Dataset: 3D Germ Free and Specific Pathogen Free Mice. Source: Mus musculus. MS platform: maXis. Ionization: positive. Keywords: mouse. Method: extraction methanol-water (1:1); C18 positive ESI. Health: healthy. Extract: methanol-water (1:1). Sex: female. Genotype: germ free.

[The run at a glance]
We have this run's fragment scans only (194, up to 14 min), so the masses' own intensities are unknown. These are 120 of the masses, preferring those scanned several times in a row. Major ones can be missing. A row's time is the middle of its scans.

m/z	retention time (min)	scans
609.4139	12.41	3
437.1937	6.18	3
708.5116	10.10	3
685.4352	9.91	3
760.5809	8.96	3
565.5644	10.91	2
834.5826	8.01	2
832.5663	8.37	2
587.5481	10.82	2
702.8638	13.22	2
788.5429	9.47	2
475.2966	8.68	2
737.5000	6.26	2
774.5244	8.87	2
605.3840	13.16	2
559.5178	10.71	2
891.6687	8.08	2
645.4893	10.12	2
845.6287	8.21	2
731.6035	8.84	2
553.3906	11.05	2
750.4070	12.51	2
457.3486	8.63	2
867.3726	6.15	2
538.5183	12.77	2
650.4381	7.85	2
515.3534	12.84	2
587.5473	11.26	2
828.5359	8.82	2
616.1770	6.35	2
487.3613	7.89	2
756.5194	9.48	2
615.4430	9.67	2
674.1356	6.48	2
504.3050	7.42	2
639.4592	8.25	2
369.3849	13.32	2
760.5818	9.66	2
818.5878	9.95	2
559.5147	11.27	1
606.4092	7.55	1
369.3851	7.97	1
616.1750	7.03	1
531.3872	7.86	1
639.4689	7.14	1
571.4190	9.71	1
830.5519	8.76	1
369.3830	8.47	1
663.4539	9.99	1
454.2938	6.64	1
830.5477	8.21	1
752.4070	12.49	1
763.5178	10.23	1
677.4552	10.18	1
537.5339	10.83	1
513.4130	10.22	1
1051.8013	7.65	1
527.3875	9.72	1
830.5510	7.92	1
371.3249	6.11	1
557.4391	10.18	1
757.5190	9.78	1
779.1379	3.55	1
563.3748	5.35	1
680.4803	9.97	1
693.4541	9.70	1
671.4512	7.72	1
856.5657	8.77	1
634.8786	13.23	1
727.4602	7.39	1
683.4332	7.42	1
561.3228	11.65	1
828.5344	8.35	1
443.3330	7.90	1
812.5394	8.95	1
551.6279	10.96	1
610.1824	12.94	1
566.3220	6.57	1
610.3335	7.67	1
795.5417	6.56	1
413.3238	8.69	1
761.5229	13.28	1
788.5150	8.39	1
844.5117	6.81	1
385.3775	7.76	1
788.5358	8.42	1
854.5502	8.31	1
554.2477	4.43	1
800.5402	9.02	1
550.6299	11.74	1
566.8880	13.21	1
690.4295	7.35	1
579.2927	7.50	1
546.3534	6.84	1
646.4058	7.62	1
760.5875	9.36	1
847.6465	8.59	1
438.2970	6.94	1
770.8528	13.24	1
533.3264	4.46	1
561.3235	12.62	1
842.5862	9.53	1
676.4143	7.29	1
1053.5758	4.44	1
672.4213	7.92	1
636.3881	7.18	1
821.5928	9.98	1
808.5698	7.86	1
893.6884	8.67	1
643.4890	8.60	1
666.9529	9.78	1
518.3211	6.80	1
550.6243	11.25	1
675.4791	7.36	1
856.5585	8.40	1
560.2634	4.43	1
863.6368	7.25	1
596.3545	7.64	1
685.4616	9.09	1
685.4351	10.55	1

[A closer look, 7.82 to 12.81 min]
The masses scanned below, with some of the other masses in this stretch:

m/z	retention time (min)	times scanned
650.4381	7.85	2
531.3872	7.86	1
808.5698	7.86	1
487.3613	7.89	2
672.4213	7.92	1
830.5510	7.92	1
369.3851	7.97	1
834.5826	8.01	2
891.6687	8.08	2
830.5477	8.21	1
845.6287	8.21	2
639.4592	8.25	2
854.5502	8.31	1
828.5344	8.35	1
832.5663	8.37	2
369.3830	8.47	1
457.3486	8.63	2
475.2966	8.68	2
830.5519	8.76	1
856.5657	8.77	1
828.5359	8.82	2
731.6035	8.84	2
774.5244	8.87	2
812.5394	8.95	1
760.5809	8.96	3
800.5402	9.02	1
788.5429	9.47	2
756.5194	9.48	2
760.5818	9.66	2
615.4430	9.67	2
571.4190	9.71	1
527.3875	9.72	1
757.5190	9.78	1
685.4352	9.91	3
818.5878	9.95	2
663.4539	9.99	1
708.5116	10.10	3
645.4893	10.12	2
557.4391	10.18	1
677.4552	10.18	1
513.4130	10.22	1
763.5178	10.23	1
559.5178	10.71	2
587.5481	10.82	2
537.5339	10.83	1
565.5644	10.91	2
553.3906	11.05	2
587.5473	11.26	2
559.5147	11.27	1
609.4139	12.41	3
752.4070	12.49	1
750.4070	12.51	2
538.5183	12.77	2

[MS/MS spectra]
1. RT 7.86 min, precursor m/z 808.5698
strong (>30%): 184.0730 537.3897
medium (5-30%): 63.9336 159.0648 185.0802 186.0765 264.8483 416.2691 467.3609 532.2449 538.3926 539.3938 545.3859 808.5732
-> Peaks explained: 539.3938 C31H55O7+, 537.3897 C28H58O7P+. Tentative composition C42H83NO11P+. (p = 0.64). Class: Glycerophospholipids.
Chance of each structure: CCCCCCCCCCCCCCCC(=O)OCC(COP(=O)([O-])OCC[N+](C)(C)C)OC(=O)CCCCCCCC1OOC(CCCCCCCC)O1 as [M+H]+, p=38%; CCCCCCCCCCCCCCCC(=O)OCC(COP(=O)(O)OCC[N+](C)(C)C)OC(=O)CCCCCCCC1OOOC1CCCCCCCC as [M]+, p=5%; none of these, p=57%

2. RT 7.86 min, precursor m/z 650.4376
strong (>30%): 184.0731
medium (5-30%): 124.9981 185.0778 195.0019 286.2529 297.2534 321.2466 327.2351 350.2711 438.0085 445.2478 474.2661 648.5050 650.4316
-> Assigned product ions: 350.2711 C21H36NO3+, 286.2529 C20H32N+. Tentative composition C33H65NO9P+. (p = 0.57)

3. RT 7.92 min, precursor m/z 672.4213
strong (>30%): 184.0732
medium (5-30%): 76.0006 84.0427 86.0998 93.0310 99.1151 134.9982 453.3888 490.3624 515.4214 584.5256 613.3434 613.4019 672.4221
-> Tentative composition C33H64NNaO9P+. This scan alone may not settle the call. (p = 0.81)

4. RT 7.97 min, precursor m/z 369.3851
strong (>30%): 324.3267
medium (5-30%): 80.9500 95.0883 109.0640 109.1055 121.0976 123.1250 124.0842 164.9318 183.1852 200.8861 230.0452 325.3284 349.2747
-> Losses from the precursor: C2H7N to 324.3267. Tentatively Stearamidopropyl dimethylamine, CCCCCCCCCCCCCCCCCC(=O)NCCCN(C)C or a related isomer (C23H48N2O, [M+H]+). This scan alone may not settle the call. (p = 0.63)

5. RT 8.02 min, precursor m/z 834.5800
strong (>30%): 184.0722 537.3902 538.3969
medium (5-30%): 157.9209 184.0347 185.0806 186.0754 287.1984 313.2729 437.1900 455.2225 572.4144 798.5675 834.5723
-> Tentative composition C44H85NO11P+. This scan alone may not settle the call. (p = 0.78)

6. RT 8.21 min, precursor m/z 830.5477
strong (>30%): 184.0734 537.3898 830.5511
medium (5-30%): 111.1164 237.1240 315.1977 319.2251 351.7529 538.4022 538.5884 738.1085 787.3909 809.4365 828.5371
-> Tentative composition C44H81NO11P+. This scan alone may not settle the call. (p = 0.76)

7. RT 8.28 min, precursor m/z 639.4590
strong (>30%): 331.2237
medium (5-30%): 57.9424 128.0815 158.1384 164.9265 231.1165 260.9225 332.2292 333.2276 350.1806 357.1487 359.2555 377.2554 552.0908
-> Assigned ions: 331.2237 C19H32NaO3+, 231.1165 C18H15+. Tentative composition C38H64NaO6+.

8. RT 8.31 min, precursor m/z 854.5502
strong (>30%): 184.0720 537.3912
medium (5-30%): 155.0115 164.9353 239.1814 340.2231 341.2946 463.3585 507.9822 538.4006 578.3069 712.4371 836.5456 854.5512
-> Tentative composition C44H82NNaO11P+. Another ion of the same compound would help confirm this. (p = 0.66)

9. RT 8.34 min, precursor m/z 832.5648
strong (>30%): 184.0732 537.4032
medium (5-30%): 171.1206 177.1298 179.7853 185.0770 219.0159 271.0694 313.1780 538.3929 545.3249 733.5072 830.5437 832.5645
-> Tentative composition C44H83NO11P+. This scan alone may not settle the call. (p = 0.87).
Chance of each structure for C44H82NO11P [M+H]+: p-isopgf2-pc, CCCCCCCCCCCCCCCC(=O)OCC(COP(=O)([O-])OCC[N+](C)(C)C)OC(=O)CCCC=CCC1C(O)CC(O)C1C=CC(O)CCCCC, p=16%; none of these, p=84%

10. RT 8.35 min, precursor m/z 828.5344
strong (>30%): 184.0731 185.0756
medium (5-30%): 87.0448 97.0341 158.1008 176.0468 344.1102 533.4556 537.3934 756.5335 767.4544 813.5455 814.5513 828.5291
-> Tentative composition C44H79NO11P+. This scan alone may not settle the call. (p = 0.80).
Chance of each structure for C44H78NO11P [M+H]+: CCCCCC=CCC1C(=CC2OC2CCCC(=O)OC(COC(=O)CCCCCCCCCCCCCCC)COP(=O)([O-])OCC[N+](C)(C)C)C(=O)CC1O, p=27%; CCC=CCC(O)C=CC1C2CC(OO2)C1CC=CCCCC(=O)OC(COC(=O)CCCCCCCCCCCCCCC)COP(=O)([O-])OCC[N+](C)(C)C, p=3%; none of these, p=70%

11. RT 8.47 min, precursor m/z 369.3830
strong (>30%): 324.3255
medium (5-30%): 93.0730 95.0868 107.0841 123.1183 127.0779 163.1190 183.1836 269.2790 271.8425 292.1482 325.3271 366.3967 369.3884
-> Losses from the precursor: C2H7N to 324.3255. Tentative composition C23H49N2O+.

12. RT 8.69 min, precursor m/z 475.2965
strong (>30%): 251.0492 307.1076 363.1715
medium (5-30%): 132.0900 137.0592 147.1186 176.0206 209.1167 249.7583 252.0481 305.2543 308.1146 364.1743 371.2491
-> Assigned ions: 363.1715 C20H28O4P+, 307.1076 C16H20O4P+. Tentative composition C28H44O4P+.

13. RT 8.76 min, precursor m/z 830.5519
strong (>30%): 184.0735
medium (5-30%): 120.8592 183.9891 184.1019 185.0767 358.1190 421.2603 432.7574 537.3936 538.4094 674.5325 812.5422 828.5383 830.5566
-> Assigned ions: 812.5422 C44H79NO10P+, 538.4094 C31H56NO6+, 537.3936 C28H58O7P+, 358.1190 C19H21NO4P+. Ion formula C44H81NO11P+; adduct and structure open. (p = 0.95)

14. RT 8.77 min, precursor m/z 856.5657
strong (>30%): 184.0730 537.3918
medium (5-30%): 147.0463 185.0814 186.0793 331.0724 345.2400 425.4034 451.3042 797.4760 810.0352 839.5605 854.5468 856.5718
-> Tentative composition C46H83NO11P+. This scan alone may not settle the call. (p = 0.87)

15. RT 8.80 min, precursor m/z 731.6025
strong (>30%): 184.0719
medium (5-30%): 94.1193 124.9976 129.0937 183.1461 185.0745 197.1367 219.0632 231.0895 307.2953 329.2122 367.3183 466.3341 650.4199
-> Peaks explained: 231.0895 C9H16N2O3P+, 124.9976 C4HN2O3+. Level 3: SM 36:1;O2 | C41H83N2O6P | [M+H]+.

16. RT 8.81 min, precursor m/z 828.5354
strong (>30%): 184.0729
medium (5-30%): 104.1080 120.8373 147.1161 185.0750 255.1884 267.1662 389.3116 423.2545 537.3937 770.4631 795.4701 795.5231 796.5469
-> Peaks explained: 770.4631 C40H69NO11P+, 423.2545 C27H35O4+, 147.1161 C11H15+. Tentative composition C44H79NO11P+. (p = 0.57). Class: Glycerophospholipids.
Chance of each structure for C44H78NO11P [M+H]+: CCCCCC=CCC1C(=CC2OC2CCCC(=O)OC(COC(=O)CCCCCCCCCCCCCCC)COP(=O)([O-])OCC[N+](C)(C)C)C(=O)CC1O, p=20%; none of these, p=80%

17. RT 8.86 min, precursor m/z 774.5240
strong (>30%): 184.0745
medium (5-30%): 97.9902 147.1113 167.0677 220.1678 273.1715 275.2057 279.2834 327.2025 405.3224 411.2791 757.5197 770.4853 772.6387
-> Tentative composition C41H77NO10P+. This scan alone may not settle the call.

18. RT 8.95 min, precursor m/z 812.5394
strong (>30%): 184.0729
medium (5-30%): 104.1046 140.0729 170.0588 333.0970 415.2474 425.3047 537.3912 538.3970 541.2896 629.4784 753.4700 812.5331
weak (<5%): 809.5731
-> Losses from the precursor: C3H9N to 753.4700. Tentatively the lipid PS 38:4 (C44H78NO10P, [M+H]+). This scan alone may not settle the call. (p = 0.52)

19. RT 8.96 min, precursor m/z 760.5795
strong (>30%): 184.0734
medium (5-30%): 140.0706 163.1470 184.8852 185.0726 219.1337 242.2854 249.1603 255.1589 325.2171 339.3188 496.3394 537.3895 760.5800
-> Likely the lipid PC 34:1 (C42H82NO8P, [M+H]+). This scan alone may not settle the call. (p = 0.86)

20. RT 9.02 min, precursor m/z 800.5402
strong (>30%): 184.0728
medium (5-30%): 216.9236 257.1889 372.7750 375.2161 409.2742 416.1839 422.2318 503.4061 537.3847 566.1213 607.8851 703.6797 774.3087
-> Peaks explained: 409.2742 C27H37O3+, 257.1889 C18H25O+. Tentative composition C43H79NO10P+. (p = 0.57)

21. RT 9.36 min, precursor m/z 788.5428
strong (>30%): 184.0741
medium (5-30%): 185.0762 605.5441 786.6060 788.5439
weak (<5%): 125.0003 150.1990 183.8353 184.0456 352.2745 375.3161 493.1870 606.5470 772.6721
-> Tentatively the lipid PS 36:2 (C42H78NO10P, [M+H]+). (p = 0.64)

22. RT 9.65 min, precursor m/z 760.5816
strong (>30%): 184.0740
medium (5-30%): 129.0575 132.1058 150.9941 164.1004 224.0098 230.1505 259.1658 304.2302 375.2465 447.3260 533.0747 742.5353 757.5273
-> Peaks explained: 447.3260 C24H48O5P+, 224.0098 C9H7NO4P+. [M+H]+ of PC 34:1, C42H82NO8P (rule-based lipid annotation).

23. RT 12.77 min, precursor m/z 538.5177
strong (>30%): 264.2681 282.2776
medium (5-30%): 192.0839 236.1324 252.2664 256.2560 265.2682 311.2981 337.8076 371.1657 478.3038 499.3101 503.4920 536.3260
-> Peaks explained: 282.2776 C18H36NO+, 264.2681 C18H34N+. The fragments point to ceramide: Cer 18:1;O2/16:0, C34H67NO3, [M+H]+.

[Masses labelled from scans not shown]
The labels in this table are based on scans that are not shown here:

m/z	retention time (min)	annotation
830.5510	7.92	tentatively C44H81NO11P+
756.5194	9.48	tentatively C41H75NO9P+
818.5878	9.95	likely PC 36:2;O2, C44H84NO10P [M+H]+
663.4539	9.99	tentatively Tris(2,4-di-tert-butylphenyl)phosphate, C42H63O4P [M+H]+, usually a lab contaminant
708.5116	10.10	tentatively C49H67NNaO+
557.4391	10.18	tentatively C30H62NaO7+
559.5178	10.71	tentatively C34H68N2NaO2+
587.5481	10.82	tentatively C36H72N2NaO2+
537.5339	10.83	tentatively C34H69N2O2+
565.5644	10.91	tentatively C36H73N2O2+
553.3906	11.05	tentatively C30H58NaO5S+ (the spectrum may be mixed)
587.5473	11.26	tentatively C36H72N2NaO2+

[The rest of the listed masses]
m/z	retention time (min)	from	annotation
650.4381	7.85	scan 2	tentatively C33H65NO9P+
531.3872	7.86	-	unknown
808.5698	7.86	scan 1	tentatively C42H83NO11P+
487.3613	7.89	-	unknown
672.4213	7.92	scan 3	tentatively C33H64NNaO9P+
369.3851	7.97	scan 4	tentatively Stearamidopropyl dimethylamine or an isomer, C23H48N2O [M+H]+, usually a lab contaminant
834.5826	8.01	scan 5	tentatively C44H85NO11P+
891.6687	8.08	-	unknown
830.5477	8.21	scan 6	tentatively C44H81NO11P+
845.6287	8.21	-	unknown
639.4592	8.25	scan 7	tentatively C38H64NaO6+
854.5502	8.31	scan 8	tentatively C44H82NNaO11P+
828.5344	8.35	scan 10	tentatively C44H79NO11P+
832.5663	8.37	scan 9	tentatively C44H83NO11P+
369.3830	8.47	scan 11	tentatively C23H49N2O+
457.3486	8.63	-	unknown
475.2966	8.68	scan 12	tentatively C28H44O4P+
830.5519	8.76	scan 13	C44H81NO11P+
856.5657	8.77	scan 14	tentatively C46H83NO11P+
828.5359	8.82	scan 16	tentatively C44H79NO11P+
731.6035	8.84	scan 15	SM 36:1;O2, C41H83N2O6P [M+H]+
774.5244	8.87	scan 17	tentatively C41H77NO10P+
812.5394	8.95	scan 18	tentatively PS 38:4, C44H78NO10P [M+H]+
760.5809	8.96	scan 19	likely PC 34:1, C42H82NO8P [M+H]+
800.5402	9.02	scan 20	tentatively C43H79NO10P+
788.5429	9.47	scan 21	tentatively PS 36:2, C42H78NO10P [M+H]+
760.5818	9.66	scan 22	PC 34:1, C42H82NO8P [M+H]+
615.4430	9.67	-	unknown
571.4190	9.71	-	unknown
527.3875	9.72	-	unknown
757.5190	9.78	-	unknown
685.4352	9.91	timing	probably [M+Na]+ of the molecule that gives 663.4539 (tentatively Tris(2,4-di-tert-butylphenyl)phosphate), usually a lab contaminant
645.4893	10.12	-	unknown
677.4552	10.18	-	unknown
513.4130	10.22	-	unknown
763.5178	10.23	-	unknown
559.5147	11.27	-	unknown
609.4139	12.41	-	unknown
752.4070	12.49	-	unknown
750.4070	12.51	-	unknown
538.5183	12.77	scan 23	Cer 18:1;O2/16:0, C34H67NO3 [M+H]+

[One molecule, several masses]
- At 9.99 min, 2 masses probably come from one molecule, tentatively Tris(2,4-di-tert-butylphenyl)phosphate (C42H63O4P), usually a lab contaminant: 663.4539 [M+H]+ and 685.4352 [M+Na]+.